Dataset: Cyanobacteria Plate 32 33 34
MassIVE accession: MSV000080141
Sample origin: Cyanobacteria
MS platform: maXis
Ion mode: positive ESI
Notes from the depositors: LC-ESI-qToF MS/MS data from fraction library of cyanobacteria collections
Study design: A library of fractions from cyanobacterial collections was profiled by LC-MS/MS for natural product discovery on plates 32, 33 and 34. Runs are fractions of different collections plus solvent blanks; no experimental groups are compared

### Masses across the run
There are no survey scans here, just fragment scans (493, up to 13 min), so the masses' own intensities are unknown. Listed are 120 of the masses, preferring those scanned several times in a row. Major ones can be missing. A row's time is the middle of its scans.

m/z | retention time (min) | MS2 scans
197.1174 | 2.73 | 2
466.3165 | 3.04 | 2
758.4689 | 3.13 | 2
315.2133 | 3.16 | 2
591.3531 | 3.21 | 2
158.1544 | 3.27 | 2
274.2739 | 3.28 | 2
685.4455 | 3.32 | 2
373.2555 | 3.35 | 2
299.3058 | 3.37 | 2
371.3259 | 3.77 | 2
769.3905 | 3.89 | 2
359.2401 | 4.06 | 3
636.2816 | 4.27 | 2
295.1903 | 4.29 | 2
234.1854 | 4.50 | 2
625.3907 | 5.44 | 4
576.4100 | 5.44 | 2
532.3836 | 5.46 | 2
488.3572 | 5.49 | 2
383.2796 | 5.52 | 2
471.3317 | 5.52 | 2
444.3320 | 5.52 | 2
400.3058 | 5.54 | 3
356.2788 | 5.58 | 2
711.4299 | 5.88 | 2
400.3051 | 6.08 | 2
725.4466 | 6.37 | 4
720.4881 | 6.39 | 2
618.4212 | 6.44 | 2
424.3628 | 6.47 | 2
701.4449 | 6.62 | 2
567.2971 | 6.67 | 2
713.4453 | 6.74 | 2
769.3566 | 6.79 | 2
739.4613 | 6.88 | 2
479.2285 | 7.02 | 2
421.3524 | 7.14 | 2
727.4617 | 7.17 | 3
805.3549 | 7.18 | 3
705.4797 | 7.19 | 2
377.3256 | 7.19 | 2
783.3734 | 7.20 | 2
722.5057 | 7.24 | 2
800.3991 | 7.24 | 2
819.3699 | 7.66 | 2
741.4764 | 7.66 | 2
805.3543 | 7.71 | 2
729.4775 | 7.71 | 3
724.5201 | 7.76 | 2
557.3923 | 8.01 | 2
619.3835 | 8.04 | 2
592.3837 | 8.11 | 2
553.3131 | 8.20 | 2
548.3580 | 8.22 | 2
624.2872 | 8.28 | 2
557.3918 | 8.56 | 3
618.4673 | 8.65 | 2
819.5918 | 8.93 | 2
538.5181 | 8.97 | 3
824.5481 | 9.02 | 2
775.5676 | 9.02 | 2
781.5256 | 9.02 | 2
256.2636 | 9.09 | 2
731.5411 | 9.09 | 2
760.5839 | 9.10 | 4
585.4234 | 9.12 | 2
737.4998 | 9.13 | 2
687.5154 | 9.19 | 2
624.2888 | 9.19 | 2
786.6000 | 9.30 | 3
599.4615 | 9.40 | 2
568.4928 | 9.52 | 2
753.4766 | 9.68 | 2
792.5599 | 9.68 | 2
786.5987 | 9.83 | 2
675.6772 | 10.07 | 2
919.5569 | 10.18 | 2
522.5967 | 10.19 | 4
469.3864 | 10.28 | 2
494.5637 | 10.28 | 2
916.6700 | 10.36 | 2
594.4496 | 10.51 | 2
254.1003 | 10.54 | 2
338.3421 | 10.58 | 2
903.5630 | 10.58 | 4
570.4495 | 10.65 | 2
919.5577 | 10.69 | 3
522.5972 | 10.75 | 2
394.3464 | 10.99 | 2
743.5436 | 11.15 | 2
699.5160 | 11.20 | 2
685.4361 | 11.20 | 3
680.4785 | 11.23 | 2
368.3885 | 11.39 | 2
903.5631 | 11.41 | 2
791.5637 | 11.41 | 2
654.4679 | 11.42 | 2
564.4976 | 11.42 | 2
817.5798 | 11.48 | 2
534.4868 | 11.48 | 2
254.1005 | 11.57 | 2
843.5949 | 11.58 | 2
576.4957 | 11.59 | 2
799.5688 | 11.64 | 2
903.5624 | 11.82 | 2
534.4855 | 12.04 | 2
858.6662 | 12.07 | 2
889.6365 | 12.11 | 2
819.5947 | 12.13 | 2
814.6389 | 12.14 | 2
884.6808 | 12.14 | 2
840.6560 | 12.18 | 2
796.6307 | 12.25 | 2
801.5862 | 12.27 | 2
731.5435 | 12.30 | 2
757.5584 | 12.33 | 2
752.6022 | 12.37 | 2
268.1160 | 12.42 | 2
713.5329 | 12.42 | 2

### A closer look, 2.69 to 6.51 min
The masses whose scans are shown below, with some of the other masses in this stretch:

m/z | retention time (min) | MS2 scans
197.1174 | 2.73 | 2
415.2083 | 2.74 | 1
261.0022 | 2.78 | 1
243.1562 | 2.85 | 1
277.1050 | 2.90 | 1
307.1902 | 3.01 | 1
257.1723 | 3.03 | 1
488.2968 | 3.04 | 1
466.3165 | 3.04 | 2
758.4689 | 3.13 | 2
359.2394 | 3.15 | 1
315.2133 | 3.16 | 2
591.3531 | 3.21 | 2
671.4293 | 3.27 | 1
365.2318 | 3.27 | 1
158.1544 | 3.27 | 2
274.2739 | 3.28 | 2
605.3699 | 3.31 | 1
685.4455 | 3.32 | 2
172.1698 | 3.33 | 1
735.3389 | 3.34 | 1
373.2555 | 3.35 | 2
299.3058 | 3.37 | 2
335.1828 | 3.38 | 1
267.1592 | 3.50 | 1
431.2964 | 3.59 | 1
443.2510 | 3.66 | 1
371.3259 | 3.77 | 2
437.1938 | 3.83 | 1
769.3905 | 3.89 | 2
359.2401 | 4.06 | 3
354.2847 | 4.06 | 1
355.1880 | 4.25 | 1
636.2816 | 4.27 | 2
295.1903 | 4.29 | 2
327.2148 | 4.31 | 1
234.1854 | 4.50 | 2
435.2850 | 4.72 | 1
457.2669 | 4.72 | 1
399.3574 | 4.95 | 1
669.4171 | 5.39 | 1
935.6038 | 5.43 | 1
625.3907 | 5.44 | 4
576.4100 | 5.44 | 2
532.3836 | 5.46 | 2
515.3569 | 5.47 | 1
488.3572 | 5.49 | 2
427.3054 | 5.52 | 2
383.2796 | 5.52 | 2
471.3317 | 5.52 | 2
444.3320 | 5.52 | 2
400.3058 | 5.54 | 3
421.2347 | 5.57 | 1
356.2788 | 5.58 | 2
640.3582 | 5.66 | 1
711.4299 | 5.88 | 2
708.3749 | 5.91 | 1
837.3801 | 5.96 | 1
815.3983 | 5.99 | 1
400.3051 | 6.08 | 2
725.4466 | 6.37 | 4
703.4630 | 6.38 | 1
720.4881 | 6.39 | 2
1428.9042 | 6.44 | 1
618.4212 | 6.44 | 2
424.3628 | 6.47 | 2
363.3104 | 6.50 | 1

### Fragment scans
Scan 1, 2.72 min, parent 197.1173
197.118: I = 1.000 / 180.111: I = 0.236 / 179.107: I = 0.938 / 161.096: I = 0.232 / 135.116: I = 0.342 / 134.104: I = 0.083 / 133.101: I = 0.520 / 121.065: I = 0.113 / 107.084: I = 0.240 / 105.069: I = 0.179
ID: Likely Loliolide, CC1(C)CC(O)CC2(C)OC(=O)C=C12 (C11H16O3, [M+H]+). This scan alone may not settle the call.
Peaks:
m/z 105.069 C8H9+ (C3H8O3 lost)
m/z 121.065 C8H9O+ (C3H8O2 lost)
m/z 133.101 C10H13+ (CH2O2 + H2O lost)
m/z 161.096 C11H13O+ (2 H2O lost)
m/z 179.107 C11H15O2+ (H2O lost)
m/z 197.118 precursor
Possible structures for C11H16O3 [M+H]+ (probability):
Loliolide, CC1(C)CC(O)CC2(C)OC(=O)C=C12: 0.82
none of these: 0.18

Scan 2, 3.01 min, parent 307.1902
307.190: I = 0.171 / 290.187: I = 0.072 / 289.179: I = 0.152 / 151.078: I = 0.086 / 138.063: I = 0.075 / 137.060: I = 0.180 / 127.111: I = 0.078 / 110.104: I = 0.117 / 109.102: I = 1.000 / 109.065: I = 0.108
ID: The ion is C18H27O4+.
Peaks:
m/z 109.065 C7H9O+
m/z 109.102 C8H13+
m/z 127.111 C8H15O+
m/z 137.060 C8H9O2+
m/z 289.179 C18H25O3+ (H2O lost)
m/z 307.190 precursor

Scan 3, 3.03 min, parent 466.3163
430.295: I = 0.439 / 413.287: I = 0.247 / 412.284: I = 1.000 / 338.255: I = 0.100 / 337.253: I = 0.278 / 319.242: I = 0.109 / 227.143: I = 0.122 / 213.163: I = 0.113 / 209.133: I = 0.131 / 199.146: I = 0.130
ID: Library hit: glycocholic acid; C26H43NO6; [M+H]+; CC(CCC(=O)NCC(=O)O)C1CCC2C3C(O)CC4CC(O)CCC4(C)C3CC(O)C12C. Class: Steroids and steroid derivatives.
Peaks:
m/z 209.133 C16H17+
m/z 213.163 C16H21+
m/z 227.143 C16H19O+
m/z 319.242 C24H31+
m/z 337.253 C24H33O+
m/z 412.284 C26H38NO3+ (3 H2O lost)
m/z 430.295 C26H40NO4+ (2 H2O lost)

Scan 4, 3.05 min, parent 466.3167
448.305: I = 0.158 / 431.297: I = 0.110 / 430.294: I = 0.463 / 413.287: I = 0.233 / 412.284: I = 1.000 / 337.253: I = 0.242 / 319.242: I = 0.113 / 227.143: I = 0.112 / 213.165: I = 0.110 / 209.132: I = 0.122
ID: glycocholic acid, C26H43NO6, [M+H]+, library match (level 2). SMILES CC(CCC(=O)NCC(=O)O)C1CCC2C3C(O)CC4CC(O)CCC4(C)C3CC(O)C12C. Belongs to Lipids and lipid-like molecules > Steroids and steroid derivatives.
Peaks:
m/z 209.132 C16H17+
m/z 213.165 C16H21+
m/z 227.143 C16H19O+
m/z 319.242 C24H31+
m/z 337.253 C24H33O+
m/z 412.284 C26H38NO3+ (3 H2O lost)
m/z 430.294 C26H40NO4+ (2 H2O lost)
m/z 448.305 C26H42NO5+ (H2O lost)

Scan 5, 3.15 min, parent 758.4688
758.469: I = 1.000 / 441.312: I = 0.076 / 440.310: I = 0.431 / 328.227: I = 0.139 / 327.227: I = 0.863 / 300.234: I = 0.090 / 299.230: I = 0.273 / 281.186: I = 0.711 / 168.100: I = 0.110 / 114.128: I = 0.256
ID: Best ion formula, uncertain: C40H64N5O9+.
Peaks:
m/z 114.128 C7H16N+
m/z 168.100 C7H12N4O+•
m/z 281.186 C15H25N2O3+
m/z 327.227 C17H31N2O4+
m/z 328.227 C21H30NO2+
m/z 758.469 precursor

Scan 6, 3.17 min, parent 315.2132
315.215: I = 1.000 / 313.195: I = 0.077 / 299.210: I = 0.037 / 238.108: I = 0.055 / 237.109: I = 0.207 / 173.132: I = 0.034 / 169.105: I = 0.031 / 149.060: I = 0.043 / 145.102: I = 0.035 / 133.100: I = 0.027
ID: Low-mass fragments fit 173.132 C13H17+, 145.102 C11H13+.

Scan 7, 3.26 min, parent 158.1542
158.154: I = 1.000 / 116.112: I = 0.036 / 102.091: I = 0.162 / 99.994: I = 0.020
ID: Ion C9H20NO+, likely [M+H]+ of C9H19NO; structure open.
Peaks:
m/z 102.091 C5H12NO+ (C4H8 lost)
m/z 158.154 precursor
Possible structures for C9H19NO [M+H]+ (probability):
N-(2-methylpropyl)pentanamide, CCCCC(=O)NCC(C)C: 0.14
N,6-dimethylheptanamide, CNC(=O)CCCCC(C)C: 0.03
none of these: 0.83

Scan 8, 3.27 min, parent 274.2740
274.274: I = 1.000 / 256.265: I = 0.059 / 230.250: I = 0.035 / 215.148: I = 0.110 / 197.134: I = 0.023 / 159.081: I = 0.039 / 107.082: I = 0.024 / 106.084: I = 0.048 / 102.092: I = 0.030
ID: The ion is C16H36NO2+.

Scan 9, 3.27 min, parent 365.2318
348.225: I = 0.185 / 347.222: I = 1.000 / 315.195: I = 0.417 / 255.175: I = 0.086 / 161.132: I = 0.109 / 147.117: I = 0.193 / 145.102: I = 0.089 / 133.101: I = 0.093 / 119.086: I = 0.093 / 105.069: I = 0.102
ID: Best ion formula, uncertain: C21H33O5+.
Peaks:
m/z 105.069 C8H9+
m/z 119.086 C9H11+
m/z 133.101 C10H13+
m/z 147.117 C11H15+
m/z 161.132 C12H17+
m/z 255.175 C18H23O+
m/z 315.195 C20H27O3+
m/z 347.222 C21H31O4+ (H2O lost)

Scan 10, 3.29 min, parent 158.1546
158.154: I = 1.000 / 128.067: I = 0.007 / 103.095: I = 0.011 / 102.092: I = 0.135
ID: The ion is C9H20NO+.
Peaks:
m/z 102.092 C5H12NO+ (C4H8 lost)
m/z 158.154 precursor

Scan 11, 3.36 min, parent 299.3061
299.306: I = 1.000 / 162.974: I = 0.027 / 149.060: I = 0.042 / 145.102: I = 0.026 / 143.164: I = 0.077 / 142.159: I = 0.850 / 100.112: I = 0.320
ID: [M+H]+ of C18H38N2O; best candidate, uncertain: N,N-dibutyl-2-(dibutylamino)acetamide, CCCCN(CCCC)CC(=O)N(CCCC)CCCC.
Peaks:
m/z 100.112 C6H14N+
m/z 142.159 C9H20N+
m/z 299.306 precursor
Possible structures for C18H38N2O [M+H]+ (probability):
N,N-dibutyl-2-(dibutylamino)acetamide, CCCCN(CCCC)CC(=O)N(CCCC)CCCC: 0.54
none of these: 0.46

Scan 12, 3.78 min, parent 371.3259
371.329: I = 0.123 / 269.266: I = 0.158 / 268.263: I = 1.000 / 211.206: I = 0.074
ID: The ion is C21H43N2O3+.
Peaks:
m/z 211.206 C14H27O+
m/z 268.263 C17H34NO+
m/z 371.329 precursor

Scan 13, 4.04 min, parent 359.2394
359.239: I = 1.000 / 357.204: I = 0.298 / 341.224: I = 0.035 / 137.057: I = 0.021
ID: Best ion formula, uncertain: C17H36NaO6+. Another ion of the same compound would help confirm this.

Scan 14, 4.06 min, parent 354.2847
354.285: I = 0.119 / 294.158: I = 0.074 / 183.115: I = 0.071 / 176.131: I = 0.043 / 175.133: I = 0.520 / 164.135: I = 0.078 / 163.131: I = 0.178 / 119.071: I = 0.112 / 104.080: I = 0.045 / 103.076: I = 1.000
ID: [M+NH4]+ of C17H36O6; best candidate, uncertain: CCCCOCCOCCOCOCCOCCOCCCC. Class: Organooxygen compounds.
Peaks:
m/z 103.076 C5H11O2+
m/z 119.071 C5H11O3+
m/z 175.133 C9H19O3+
m/z 354.285 precursor
Possible structures for C17H36O6 [M+NH4]+ (probability):
CCCCOCCOCCOCOCCOCCOCCCC: 0.52
CC(C)COCCOCCOCOCCOCCOCC(C)C: 0.08
none of these: 0.40

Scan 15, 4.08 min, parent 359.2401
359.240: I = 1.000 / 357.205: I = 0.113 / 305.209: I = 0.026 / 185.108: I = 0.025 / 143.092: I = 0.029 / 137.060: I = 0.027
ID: Appears at about the same time as scan 14, and the two masses fit one molecule, C17H36O6, as [M+NH4]+ there and [M+Na]+ here. So this ion is probably C17H36NaO6+.

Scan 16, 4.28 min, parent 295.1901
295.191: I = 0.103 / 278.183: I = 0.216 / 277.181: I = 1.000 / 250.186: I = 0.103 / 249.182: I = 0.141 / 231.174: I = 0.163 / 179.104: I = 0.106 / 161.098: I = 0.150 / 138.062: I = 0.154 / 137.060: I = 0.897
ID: Ion C17H27O4+, likely [M+H]+ of C17H26O4; structure open. This scan alone may not settle the call.
Peaks:
m/z 137.060 C8H9O2+
m/z 231.174 C16H23O+ (CH2O2 + H2O lost)
m/z 277.181 C17H25O3+ (H2O lost)
m/z 295.191 precursor

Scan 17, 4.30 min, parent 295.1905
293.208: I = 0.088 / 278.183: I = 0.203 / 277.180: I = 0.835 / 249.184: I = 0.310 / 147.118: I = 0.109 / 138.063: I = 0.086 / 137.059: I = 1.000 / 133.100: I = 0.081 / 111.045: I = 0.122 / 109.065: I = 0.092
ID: Ion C17H27O4+, likely [M+H]+ of C17H26O4; structure open.
Peaks:
m/z 109.065 C7H9O+
m/z 111.045 C6H7O2+
m/z 133.100 C10H13+
m/z 137.059 C8H9O2+
m/z 249.184 C16H25O2+ (CH2O2 lost)
m/z 277.180 C17H25O3+ (H2O lost)

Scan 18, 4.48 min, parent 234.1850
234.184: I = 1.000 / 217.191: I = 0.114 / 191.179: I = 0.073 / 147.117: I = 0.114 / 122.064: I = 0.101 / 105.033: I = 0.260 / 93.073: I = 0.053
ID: The ion is C15H24NO+. Class: Benzene and substituted derivatives.
Peaks:
m/z 105.033 C7H5O+
m/z 147.117 C11H15+ (C4H9NO lost)
m/z 191.179 C14H23+ (HNCO lost)
m/z 234.184 precursor

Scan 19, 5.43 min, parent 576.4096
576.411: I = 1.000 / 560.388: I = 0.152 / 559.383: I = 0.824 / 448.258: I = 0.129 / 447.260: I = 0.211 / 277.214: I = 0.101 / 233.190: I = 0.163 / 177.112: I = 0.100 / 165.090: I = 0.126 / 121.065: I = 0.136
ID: Likely Anapoe-X-114, CC(C)(C)CC(C)(C)c1ccc(OCCOCCOCCOCCOCCOCCOCCOCCO)cc1 (C30H54O9, [M+NH4]+).
Peaks:
m/z 121.065 C8H9O+
m/z 177.112 C8H17O4+ from *CCOCCOCCOCCO
m/z 233.190 C16H25O+ from *CCOc1ccc(C(C)(C)CC(C)(C)C)cc1
m/z 277.214 C18H29O2+ from *CCOCCOc1ccc(C(C)(C)CC(C)(C)C)cc1
m/z 447.260 C22H39O9+ from *c1ccc(OCCOCCOCCOCCOCCOCCOCCOCCO)cc1
m/z 559.383 C30H55O9+ (NH3 lost)
m/z 576.411 precursor
Possible structures for C30H54O9 [M+NH4]+ (probability):
Anapoe-X-114, CC(C)(C)CC(C)(C)c1ccc(OCCOCCOCCOCCOCCOCCOCCOCCO)cc1: 0.73
CCCCCCCCc1ccc(OCCOCCOCCOCCOCCOCCOCCOCCO)cc1: 0.04
none of these: 0.23

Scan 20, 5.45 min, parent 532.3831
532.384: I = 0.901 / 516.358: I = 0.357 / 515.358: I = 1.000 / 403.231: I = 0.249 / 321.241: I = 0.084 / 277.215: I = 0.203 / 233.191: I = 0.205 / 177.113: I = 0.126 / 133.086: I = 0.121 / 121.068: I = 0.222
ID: Likely CC(C)(C)CC(C)(C)c1ccc(OCCOCCOCCOCCOCCOCCOCCO)cc1 (C28H50O8, [M+NH4]+). Class: Benzene and substituted derivatives.
Peaks:
m/z 233.191 C16H25O+ from *CCOc1ccc(C(C)(C)CC(C)(C)C)cc1
m/z 277.215 C18H29O2+ from *CCOCCOc1ccc(C(C)(C)CC(C)(C)C)cc1
m/z 403.231 C20H35O8+ from *c1ccc(OCCOCCOCCOCCOCCOCCOCCO)cc1
m/z 515.358 C28H51O8+ (NH3 lost)
m/z 532.384 precursor
Possible structures for C28H50O8 [M+NH4]+ (probability):
CC(C)(C)CC(C)(C)c1ccc(OCCOCCOCCOCCOCCOCCOCCO)cc1: 0.76
CCCCCC(C)(C)c1ccc(OCCOCCOCCOCCOCCOCCOCCO)cc1: 0.04
none of these: 0.20

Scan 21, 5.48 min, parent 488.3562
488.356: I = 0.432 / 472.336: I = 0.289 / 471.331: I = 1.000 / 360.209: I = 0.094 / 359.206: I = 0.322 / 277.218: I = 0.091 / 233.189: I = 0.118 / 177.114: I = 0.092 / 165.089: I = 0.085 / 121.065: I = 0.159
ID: Likely CC(C)(C)CC(C)(C)c1ccc(OCCOCCOCCOCCOCCOCCO)cc1 (C26H46O7, [M+NH4]+). Class: Benzene and substituted derivatives.
Peaks:
m/z 121.065 C8H9O+
m/z 233.189 C16H25O+ from *CCOc1ccc(C(C)(C)CC(C)(C)C)cc1
m/z 359.206 C18H31O7+ from *c1ccc(OCCOCCOCCOCCOCCOCCO)cc1
m/z 471.331 C26H47O7+ (NH3 lost)
m/z 488.356 precursor
Possible structures for C26H46O7 [M+NH4]+ (probability):
CC(C)(C)CC(C)(C)c1ccc(OCCOCCOCCOCCOCCOCCO)cc1: 0.75
none of these: 0.25

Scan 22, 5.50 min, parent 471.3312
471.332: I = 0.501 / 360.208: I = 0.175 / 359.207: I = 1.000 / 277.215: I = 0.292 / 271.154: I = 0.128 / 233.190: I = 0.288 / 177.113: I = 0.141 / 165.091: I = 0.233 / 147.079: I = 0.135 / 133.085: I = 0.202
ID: Appears at about the same time as scan 21, and together they fit one molecule, C26H46O7, as [M+NH4]+ there and [M+H]+ here. [M+H]+ of C26H46O7; best candidate, uncertain: CC(C)(C)CC(C)(C)c1ccc(OCCOCCOCCOCCOCCOCCO)cc1.
Peaks:
m/z 165.091 C10H13O2+
m/z 233.190 C16H25O+
m/z 271.154 C14H23O5+
m/z 277.215 C18H29O2+
m/z 359.207 C18H31O7+
m/z 471.332 precursor
Possible structures for C26H46O7 [M+H]+ (probability):
CC(C)(C)CC(C)(C)c1ccc(OCCOCCOCCOCCOCCOCCO)cc1: 0.60
none of these: 0.40

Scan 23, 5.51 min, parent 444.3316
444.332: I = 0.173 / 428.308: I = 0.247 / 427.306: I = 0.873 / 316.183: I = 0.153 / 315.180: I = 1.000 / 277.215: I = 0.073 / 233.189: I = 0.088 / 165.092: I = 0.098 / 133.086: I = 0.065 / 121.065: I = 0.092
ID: Likely CC(C)(C)CC(C)(C)c1ccc(OCCOCCOCCOCCOCCO)cc1 (C24H42O6, [M+NH4]+). Class: Benzene and substituted derivatives.
Peaks:
m/z 121.065 C8H9O+
m/z 233.189 C16H25O+ from *CCOc1ccc(C(C)(C)CC(C)(C)C)cc1
m/z 315.180 C16H27O6+ from *c1ccc(OCCOCCOCCOCCOCCO)cc1
m/z 427.306 C24H43O6+ (NH3 lost)
m/z 444.332 precursor
Possible structures for C24H42O6 [M+NH4]+ (probability):
CC(C)(C)CC(C)(C)c1ccc(OCCOCCOCCOCCOCCO)cc1: 0.75
CCCCCC(C)(C)c1ccc(OCCOCCOCCOCCOCCO)cc1: 0.05
none of these: 0.20

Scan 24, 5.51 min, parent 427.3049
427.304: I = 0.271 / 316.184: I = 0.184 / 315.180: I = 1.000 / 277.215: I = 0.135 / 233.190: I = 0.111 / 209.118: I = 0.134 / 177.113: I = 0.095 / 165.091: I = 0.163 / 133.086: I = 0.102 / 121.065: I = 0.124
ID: Comes out with scan 23, and the two masses fit one molecule, C24H42O6, as [M+NH4]+ there and [M+H]+ here. Likely CC(C)(C)CC(C)(C)c1ccc(OCCOCCOCCOCCOCCO)cc1 (C24H42O6, [M+H]+). Class: Benzene and substituted derivatives.
Peaks:
m/z 121.065 C8H9O+
m/z 165.091 C10H13O2+
m/z 209.118 C12H17O3+
m/z 233.190 C16H25O+ from *CCOc1ccc(C(C)(C)CC(C)(C)C)cc1
m/z 277.215 C18H29O2+ from *CCOCCOc1ccc(C(C)(C)CC(C)(C)C)cc1
m/z 315.180 C16H27O6+ from *c1ccc(OCCOCCOCCOCCOCCO)cc1
m/z 427.304 precursor
Possible structures for C24H42O6 [M+H]+ (probability):
CC(C)(C)CC(C)(C)c1ccc(OCCOCCOCCOCCOCCO)cc1: 0.73
none of these: 0.27

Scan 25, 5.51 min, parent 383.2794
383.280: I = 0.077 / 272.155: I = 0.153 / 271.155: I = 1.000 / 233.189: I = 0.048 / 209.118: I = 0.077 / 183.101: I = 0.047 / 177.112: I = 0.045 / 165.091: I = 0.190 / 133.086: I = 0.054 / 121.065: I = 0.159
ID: [M+H]+ of C22H38O5; best candidate, uncertain: Triton X-45(n=4), CC(C)(C)CC(C)(C)c1ccc(OCCOCCOCCOCCO)cc1. Class: Benzene and substituted derivatives.
Peaks:
m/z 121.065 C8H9O+
m/z 165.091 C10H13O2+
m/z 183.101 C10H15O3+
m/z 209.118 C12H17O3+
m/z 233.189 C16H25O+
m/z 271.155 C14H23O5+
m/z 383.280 precursor
Possible structures for C22H38O5 [M+H]+ (probability):
Triton X-45(n=4), CC(C)(C)CC(C)(C)c1ccc(OCCOCCOCCOCCO)cc1: 0.70
CCCCCC(C)(C)c1ccc(OCCOCCOCCOCCO)cc1: 0.04
none of these: 0.26

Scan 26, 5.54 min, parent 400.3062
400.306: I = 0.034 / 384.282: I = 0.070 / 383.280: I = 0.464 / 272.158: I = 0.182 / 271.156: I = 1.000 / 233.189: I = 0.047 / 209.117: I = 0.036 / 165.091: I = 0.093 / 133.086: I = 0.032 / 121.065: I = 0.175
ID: Comes out with scan 25, and the two masses fit one molecule, C22H38O5, as [M+H]+ there and [M+NH4]+ here. [M+NH4]+ of C22H38O5; best candidate, uncertain: Triton X-45(n=4), CC(C)(C)CC(C)(C)c1ccc(OCCOCCOCCOCCO)cc1. Class: Benzene and substituted derivatives.
Peaks:
m/z 121.065 C8H9O+
m/z 165.091 C10H13O2+
m/z 271.156 C14H23O5+
m/z 383.280 C22H39O5+ (NH3 lost)
m/z 400.306 precursor
Possible structures for C22H38O5 [M+NH4]+ (probability):
Triton X-45(n=4), CC(C)(C)CC(C)(C)c1ccc(OCCOCCOCCOCCO)cc1: 0.68
CCCCCC(C)(C)c1ccc(OCCOCCOCCOCCO)cc1: 0.03
none of these: 0.29

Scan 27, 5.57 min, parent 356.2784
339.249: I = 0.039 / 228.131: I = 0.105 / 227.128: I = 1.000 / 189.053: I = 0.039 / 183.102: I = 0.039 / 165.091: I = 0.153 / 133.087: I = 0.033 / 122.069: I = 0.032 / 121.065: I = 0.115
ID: [M+NH4]+ of C20H34O4; best candidate, uncertain: CC(C)(C)CC(C)(C)c1ccc(OCCOCCOCCO)cc1.
Peaks:
m/z 121.065 C8H9O+
m/z 165.091 C10H13O2+
m/z 227.128 C12H19O4+
Possible structures for C20H34O4 [M+NH4]+ (probability):
CC(C)(C)CC(C)(C)c1ccc(OCCOCCOCCO)cc1: 0.62
CCCCCC(C)(C)c1ccc(OCCOCCOCCO)cc1: 0.06
none of these: 0.32

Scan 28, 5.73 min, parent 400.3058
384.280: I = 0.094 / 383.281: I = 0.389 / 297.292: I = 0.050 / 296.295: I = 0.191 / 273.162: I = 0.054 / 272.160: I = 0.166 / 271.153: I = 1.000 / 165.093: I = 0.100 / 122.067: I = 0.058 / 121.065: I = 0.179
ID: This mass peaks at the same time as that of scan 25, and together they fit one molecule, C22H38O5, as [M+H]+ there and [M+NH4]+ here. [M+NH4]+ of C22H38O5; best candidate, uncertain: Triton X-45(n=4), CC(C)(C)CC(C)(C)c1ccc(OCCOCCOCCOCCO)cc1.
Peaks:
m/z 121.065 C8H9O+
m/z 271.153 C14H23O5+
m/z 296.295 C19H38NO+
m/z 383.281 C22H39O5+ (NH3 lost)
Possible structures for C22H38O5 [M+NH4]+ (probability):
Triton X-45(n=4), CC(C)(C)CC(C)(C)c1ccc(OCCOCCOCCOCCO)cc1: 0.66
CCCCCC(C)(C)c1ccc(OCCOCCOCCOCCO)cc1: 0.03
none of these: 0.31

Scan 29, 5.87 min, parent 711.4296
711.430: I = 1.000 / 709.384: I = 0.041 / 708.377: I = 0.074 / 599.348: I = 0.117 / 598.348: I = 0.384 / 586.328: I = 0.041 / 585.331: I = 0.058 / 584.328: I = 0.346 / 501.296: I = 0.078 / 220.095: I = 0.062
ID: Ion C37H60N4NaO8+, likely [M+Na]+ of C37H60N4O8; structure open. Class: Peptidomimetics.
Peaks:
m/z 220.095 C10H15NNaO3+
m/z 584.328 C30H47N3NaO7+
m/z 711.430 precursor

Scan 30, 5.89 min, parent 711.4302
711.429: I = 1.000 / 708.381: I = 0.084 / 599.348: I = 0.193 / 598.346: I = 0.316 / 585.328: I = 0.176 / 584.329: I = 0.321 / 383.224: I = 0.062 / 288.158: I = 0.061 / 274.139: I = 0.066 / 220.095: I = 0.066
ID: Ion C37H60N4NaO8+, likely [M+Na]+ of C37H60N4O8; structure open. Class: Peptidomimetics.
Peaks:
m/z 220.095 C10H15NNaO3+
m/z 711.429 precursor

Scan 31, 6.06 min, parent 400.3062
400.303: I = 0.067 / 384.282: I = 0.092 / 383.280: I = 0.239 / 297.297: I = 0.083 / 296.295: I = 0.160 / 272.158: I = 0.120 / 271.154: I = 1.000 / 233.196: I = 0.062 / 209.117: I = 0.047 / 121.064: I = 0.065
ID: [M+NH4]+ of C22H38O5; best candidate, uncertain: Triton X-45(n=4), CC(C)(C)CC(C)(C)c1ccc(OCCOCCOCCOCCO)cc1. Class: Benzene and substituted derivatives.
Peaks:
m/z 209.117 C12H17O3+
m/z 271.154 C14H23O5+
m/z 296.295 C19H38NO+
m/z 383.280 C22H39O5+ (NH3 lost)
m/z 400.303 precursor
Possible structures for C22H38O5 [M+NH4]+ (probability):
Triton X-45(n=4), CC(C)(C)CC(C)(C)c1ccc(OCCOCCOCCOCCO)cc1: 0.63
CCCCCC(C)(C)c1ccc(OCCOCCOCCOCCO)cc1: 0.03
none of these: 0.34

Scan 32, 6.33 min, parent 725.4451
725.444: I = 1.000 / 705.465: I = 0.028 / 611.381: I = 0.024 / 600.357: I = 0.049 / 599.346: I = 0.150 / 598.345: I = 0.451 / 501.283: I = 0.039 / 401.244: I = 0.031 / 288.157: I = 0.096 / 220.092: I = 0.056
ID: Tentatively C#CCCCC1OC(=O)C(C(C)CC)N(C)C(=O)C2CCCN2C(=O)C(C(C)C)OC(=O)C(C(C)CC)N(C)C(=O)C(C(C)C)NC(=O)C1C or a related isomer (C38H62N4O8, [M+Na]+). Class: Peptidomimetics.
Peaks:
m/z 220.092 C7H14N3O5+
m/z 600.357 C34H50NO8+
m/z 725.444 precursor
Possible structures for C38H62N4O8 [M+Na]+ (probability):
C#CCCCC1OC(=O)C(C(C)CC)N(C)C(=O)C2CCCN2C(=O)C(C(C)C)OC(=O)C(C(C)CC)N(C)C(=O)C(C(C)C)NC(=O)C1C: 0.23
none of these: 0.77

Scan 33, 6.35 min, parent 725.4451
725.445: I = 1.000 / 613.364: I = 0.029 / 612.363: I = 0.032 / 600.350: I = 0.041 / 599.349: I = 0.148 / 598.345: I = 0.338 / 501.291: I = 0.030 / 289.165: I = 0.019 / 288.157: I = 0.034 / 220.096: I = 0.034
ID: Tentatively C#CCCCC1OC(=O)C(C(C)CC)N(C)C(=O)C2CCCN2C(=O)C(C(C)C)OC(=O)C(C(C)CC)N(C)C(=O)C(C(C)C)NC(=O)C1C or a related isomer (C38H62N4O8, [M+Na]+). Class: Peptidomimetics.
Possible structures for C38H62N4O8 [M+Na]+ (probability):
C#CCCCC1OC(=O)C(C(C)CC)N(C)C(=O)C2CCCN2C(=O)C(C(C)C)OC(=O)C(C(C)CC)N(C)C(=O)C(C(C)C)NC(=O)C1C: 0.23
none of these: 0.77

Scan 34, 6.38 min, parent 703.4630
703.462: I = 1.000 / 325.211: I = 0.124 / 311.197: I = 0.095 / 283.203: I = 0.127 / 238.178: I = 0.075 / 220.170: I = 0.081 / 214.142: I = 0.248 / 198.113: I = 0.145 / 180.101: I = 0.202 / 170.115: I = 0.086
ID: Appears at about the same time as scan 32, and the two masses fit one molecule, C38H62N4O8, as [M+Na]+ there and [M+H]+ here. Going by this scan only: Tentatively veraguamide D, C#CCCCC1OC(=O)C(C(C)CC)N(C)C(=O)C2CCCN2C(=O)C(C(C)CC)OC(=O)C(C(C)C)N(C)C(=O)C(C(C)C)N=C(O)C1C or a related isomer (C38H62N4O8, [M+H]+). This scan alone may not settle the call.
Peaks:
m/z 180.101 C10H14NO2+
m/z 198.113 C10H16NO3+
m/z 220.170 C14H22NO+
m/z 238.178 C12H22N4O+•
m/z 283.203 C15H27N2O3+
m/z 311.197 C16H27N2O4+
m/z 325.211 C17H29N2O4+
m/z 703.462 precursor

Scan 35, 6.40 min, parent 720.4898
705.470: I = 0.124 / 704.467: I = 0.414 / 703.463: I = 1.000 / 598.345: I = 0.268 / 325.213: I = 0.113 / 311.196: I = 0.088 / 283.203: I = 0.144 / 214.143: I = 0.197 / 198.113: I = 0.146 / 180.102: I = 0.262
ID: Appears at about the same time as scan 32, and together they fit one molecule, C38H62N4O8, as [M+Na]+ there and [M+NH4]+ here. The ion is then C38H66N5O8+.
Peaks:
m/z 180.102 C10H14NO2+
m/z 198.113 C10H16NO3+
m/z 214.143 C11H20NO3+
m/z 283.203 C15H27N2O3+
m/z 311.196 C16H27N2O4+
m/z 325.213 C17H29N2O4+
m/z 703.463 C38H63N4O8+ (NH3 lost)

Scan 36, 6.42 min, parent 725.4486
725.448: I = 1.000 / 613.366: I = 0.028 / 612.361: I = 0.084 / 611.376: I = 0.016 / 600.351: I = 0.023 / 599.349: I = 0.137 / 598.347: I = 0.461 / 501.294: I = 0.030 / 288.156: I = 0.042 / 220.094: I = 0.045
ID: Tentatively C#CCCCC1OC(=O)C(C(C)CC)N(C)C(=O)C2CCCN2C(=O)C(C(C)C)OC(=O)C(C(C)CC)N(C)C(=O)C(C(C)C)NC(=O)C1C or a related isomer (C38H62N4O8, [M+Na]+).
Possible structures for C38H62N4O8 [M+Na]+ (probability):
C#CCCCC1OC(=O)C(C(C)CC)N(C)C(=O)C2CCCN2C(=O)C(C(C)C)OC(=O)C(C(C)CC)N(C)C(=O)C(C(C)C)NC(=O)C1C: 0.23
none of these: 0.77

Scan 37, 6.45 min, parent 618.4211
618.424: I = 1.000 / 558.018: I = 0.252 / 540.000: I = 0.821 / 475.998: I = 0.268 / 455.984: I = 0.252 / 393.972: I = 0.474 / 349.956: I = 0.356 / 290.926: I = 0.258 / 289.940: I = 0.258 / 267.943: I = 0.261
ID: Best ion formula, uncertain: C32H60NO10+. This scan alone may not settle the call. Much of the strong signal is not assigned to this ion.

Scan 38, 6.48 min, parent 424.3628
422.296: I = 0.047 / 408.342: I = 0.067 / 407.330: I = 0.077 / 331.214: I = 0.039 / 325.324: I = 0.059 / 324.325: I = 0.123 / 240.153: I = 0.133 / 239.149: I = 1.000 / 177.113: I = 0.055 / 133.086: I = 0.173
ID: [M+NH4]+ of C22H46O6; probably Laureth-5, CCCCCCCCCCCCOCCOCCOCCOCCOCCO or a near isomer. Class: Organooxygen compounds.
Peaks:
m/z 239.149 C10H23O6+
m/z 324.325 C21H42NO+
Possible structures for C22H46O6 [M+NH4]+ (probability):
Laureth-5, CCCCCCCCCCCCOCCOCCOCCOCCOCCO: 0.42
CCCCCCCCCCC(C)OCCOCCOCCOCCOCCO: 0.19
none of these: 0.39

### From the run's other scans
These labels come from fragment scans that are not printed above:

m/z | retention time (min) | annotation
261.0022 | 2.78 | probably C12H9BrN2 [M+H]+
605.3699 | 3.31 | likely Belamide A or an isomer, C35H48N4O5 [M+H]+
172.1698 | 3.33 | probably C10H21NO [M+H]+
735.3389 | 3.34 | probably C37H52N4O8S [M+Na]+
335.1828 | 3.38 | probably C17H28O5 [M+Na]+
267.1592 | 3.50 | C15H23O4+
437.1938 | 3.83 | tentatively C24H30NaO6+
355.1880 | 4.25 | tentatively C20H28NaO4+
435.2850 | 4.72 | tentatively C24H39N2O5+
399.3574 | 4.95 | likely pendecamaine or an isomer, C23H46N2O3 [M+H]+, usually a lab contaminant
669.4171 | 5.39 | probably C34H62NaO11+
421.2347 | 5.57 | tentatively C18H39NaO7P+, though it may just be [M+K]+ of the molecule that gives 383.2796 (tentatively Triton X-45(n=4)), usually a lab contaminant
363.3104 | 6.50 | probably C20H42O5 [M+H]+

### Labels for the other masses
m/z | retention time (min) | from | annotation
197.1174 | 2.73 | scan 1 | likely Loliolide, C11H16O3 [M+H]+
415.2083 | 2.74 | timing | probably [2M+Na]+ of the molecule that gives 197.1174 (likely Loliolide)
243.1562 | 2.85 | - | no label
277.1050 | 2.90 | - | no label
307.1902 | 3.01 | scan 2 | C18H27O4+
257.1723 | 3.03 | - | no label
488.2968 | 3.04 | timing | probably [M+Na]+ of the molecule that gives 466.3165 (putatively glycocholic acid)
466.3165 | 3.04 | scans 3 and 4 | putatively glycocholic acid, C26H43NO6 [M+H]+
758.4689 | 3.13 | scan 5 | tentatively C40H64N5O9+
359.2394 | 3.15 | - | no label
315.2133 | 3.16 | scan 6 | no label
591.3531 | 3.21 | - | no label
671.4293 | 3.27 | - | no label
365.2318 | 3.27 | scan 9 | tentatively C21H33O5+
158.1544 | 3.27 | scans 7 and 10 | probably C9H19NO [M+H]+
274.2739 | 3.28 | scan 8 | probably C16H36NO2+
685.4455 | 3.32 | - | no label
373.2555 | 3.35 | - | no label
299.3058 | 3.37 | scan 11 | tentatively N,N-dibutyl-2-(dibutylamino)acetamide, C18H38N2O [M+H]+
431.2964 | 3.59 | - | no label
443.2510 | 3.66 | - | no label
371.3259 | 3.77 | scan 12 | C21H43N2O3+
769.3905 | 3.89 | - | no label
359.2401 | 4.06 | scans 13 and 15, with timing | probably [M+Na]+ of the molecule that gives 354.2847 (tentatively CCCCOCCOCCOCOCCOCCOCCCC), usually a lab contaminant
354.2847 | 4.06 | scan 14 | tentatively CCCCOCCOCCOCOCCOCCOCCCC, C17H36O6 [M+NH4]+, usually a lab contaminant
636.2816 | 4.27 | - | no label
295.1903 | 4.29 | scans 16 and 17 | probably C17H26O4 [M+H]+
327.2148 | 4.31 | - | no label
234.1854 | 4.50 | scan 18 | C15H24NO+
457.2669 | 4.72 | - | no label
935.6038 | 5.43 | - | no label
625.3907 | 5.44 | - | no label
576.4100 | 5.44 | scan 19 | likely Anapoe-X-114, C30H54O9 [M+NH4]+, usually a lab contaminant
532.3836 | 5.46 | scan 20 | likely CC(C)(C)CC(C)(C)c1ccc(OCCOCCOCCOCCOCCOCCOCCO)cc1, C28H50O8 [M+NH4]+, usually a lab contaminant
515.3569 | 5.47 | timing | probably [M+H]+ of the molecule that gives 532.3836 (C28H50O8), usually a lab contaminant
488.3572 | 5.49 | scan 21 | likely CC(C)(C)CC(C)(C)c1ccc(OCCOCCOCCOCCOCCOCCO)cc1, C26H46O7 [M+NH4]+, usually a lab contaminant
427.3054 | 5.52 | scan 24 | likely CC(C)(C)CC(C)(C)c1ccc(OCCOCCOCCOCCOCCO)cc1, C24H42O6 [M+H]+, usually a lab contaminant
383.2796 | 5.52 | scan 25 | tentatively Triton X-45(n=4), C22H38O5 [M+H]+, usually a lab contaminant
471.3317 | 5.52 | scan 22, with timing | probably [M+H]+ of the molecule that gives 488.3572 (C26H46O7), usually a lab contaminant
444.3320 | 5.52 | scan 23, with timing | probably [M+NH4]+ of the molecule that gives 427.3054 (likely CC(C)(C)CC(C)(C)c1ccc(OCCOCCOCCOCCOCCO)cc1), usually a lab contaminant
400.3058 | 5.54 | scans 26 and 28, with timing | probably [M+NH4]+ of the molecule that gives 383.2796 (tentatively Triton X-45(n=4)), usually a lab contaminant
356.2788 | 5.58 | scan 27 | tentatively CC(C)(C)CC(C)(C)c1ccc(OCCOCCOCCO)cc1, C20H34O4 [M+NH4]+, usually a lab contaminant
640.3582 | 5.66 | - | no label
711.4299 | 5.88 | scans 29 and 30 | probably C37H60N4O8 [M+Na]+
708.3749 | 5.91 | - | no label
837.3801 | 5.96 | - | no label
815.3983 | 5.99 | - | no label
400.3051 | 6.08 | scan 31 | tentatively Triton X-45(n=4), C22H38O5 [M+NH4]+, usually a lab contaminant
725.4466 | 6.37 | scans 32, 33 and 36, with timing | tentatively C#CCCCC1OC(=O)C(C(C)CC)N(C)C(=O)C2CCCN2C(=O)C(C(C)C)OC(=O)C(C(C)CC)N(C)C(=O)C(C(C)C)NC(=O)C1C or an isomer, C38H62N4O8 [M+Na]+, though it may just be [M+Na]+ of the molecule that gives 703.4630 (tentatively veraguamide D or an isomer)
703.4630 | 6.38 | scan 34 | tentatively veraguamide D or an isomer, C38H62N4O8 [M+H]+
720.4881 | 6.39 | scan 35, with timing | probably [M+NH4]+ of the molecule that gives 703.4630 (tentatively veraguamide D or an isomer)
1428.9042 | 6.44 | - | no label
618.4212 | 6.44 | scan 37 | tentatively C32H60NO10+ (the spectrum may be mixed)
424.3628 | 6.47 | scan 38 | likely Laureth-5 or an isomer, C22H46O6 [M+NH4]+, usually a lab contaminant

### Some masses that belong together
- At 2.73 min, 2 masses probably come from one molecule, likely Loliolide (C11H16O3): 197.1174 [M+H]+ and 415.2083 [2M+Na]+.
- At 3.04 min, 2 masses probably come from one molecule, putatively glycocholic acid (C26H43NO6): 466.3165 [M+H]+ and 488.2968 [M+Na]+.
- At 4.06 min, 2 masses probably come from one molecule, tentatively CCCCOCCOCCOCOCCOCCOCCCC (C17H36O6), usually a lab contaminant: 354.2847 [M+NH4]+ and 359.2401 [M+Na]+.
- At 5.46 min, 2 masses probably come from one molecule, likely CC(C)(C)CC(C)(C)c1ccc(OCCOCCOCCOCCOCCOCCOCCO)cc1 (C28H50O8), usually a lab contaminant: 532.3836 [M+NH4]+ and 515.3569 [M+H]+.
- At 5.49 min, 2 masses probably come from one molecule, likely CC(C)(C)CC(C)(C)c1ccc(OCCOCCOCCOCCOCCOCCO)cc1 (C26H46O7), usually a lab contaminant: 488.3572 [M+NH4]+ and 471.3317 [M+H]+.
- At 5.52 min, 2 masses probably come from one molecule, likely CC(C)(C)CC(C)(C)c1ccc(OCCOCCOCCOCCOCCO)cc1 (C24H42O6), usually a lab contaminant: 427.3054 [M+H]+ and 444.3320 [M+NH4]+.
- At 5.52 min, 2 masses probably come from one molecule, tentatively Triton X-45(n=4) (C22H38O5), usually a lab contaminant: 383.2796 [M+H]+ and 400.3058 [M+NH4]+.
- At 6.38 min, 2 masses probably come from one molecule, tentatively veraguamide D or an isomer (C38H62N4O8): 703.4630 [M+H]+ and 720.4881 [M+NH4]+.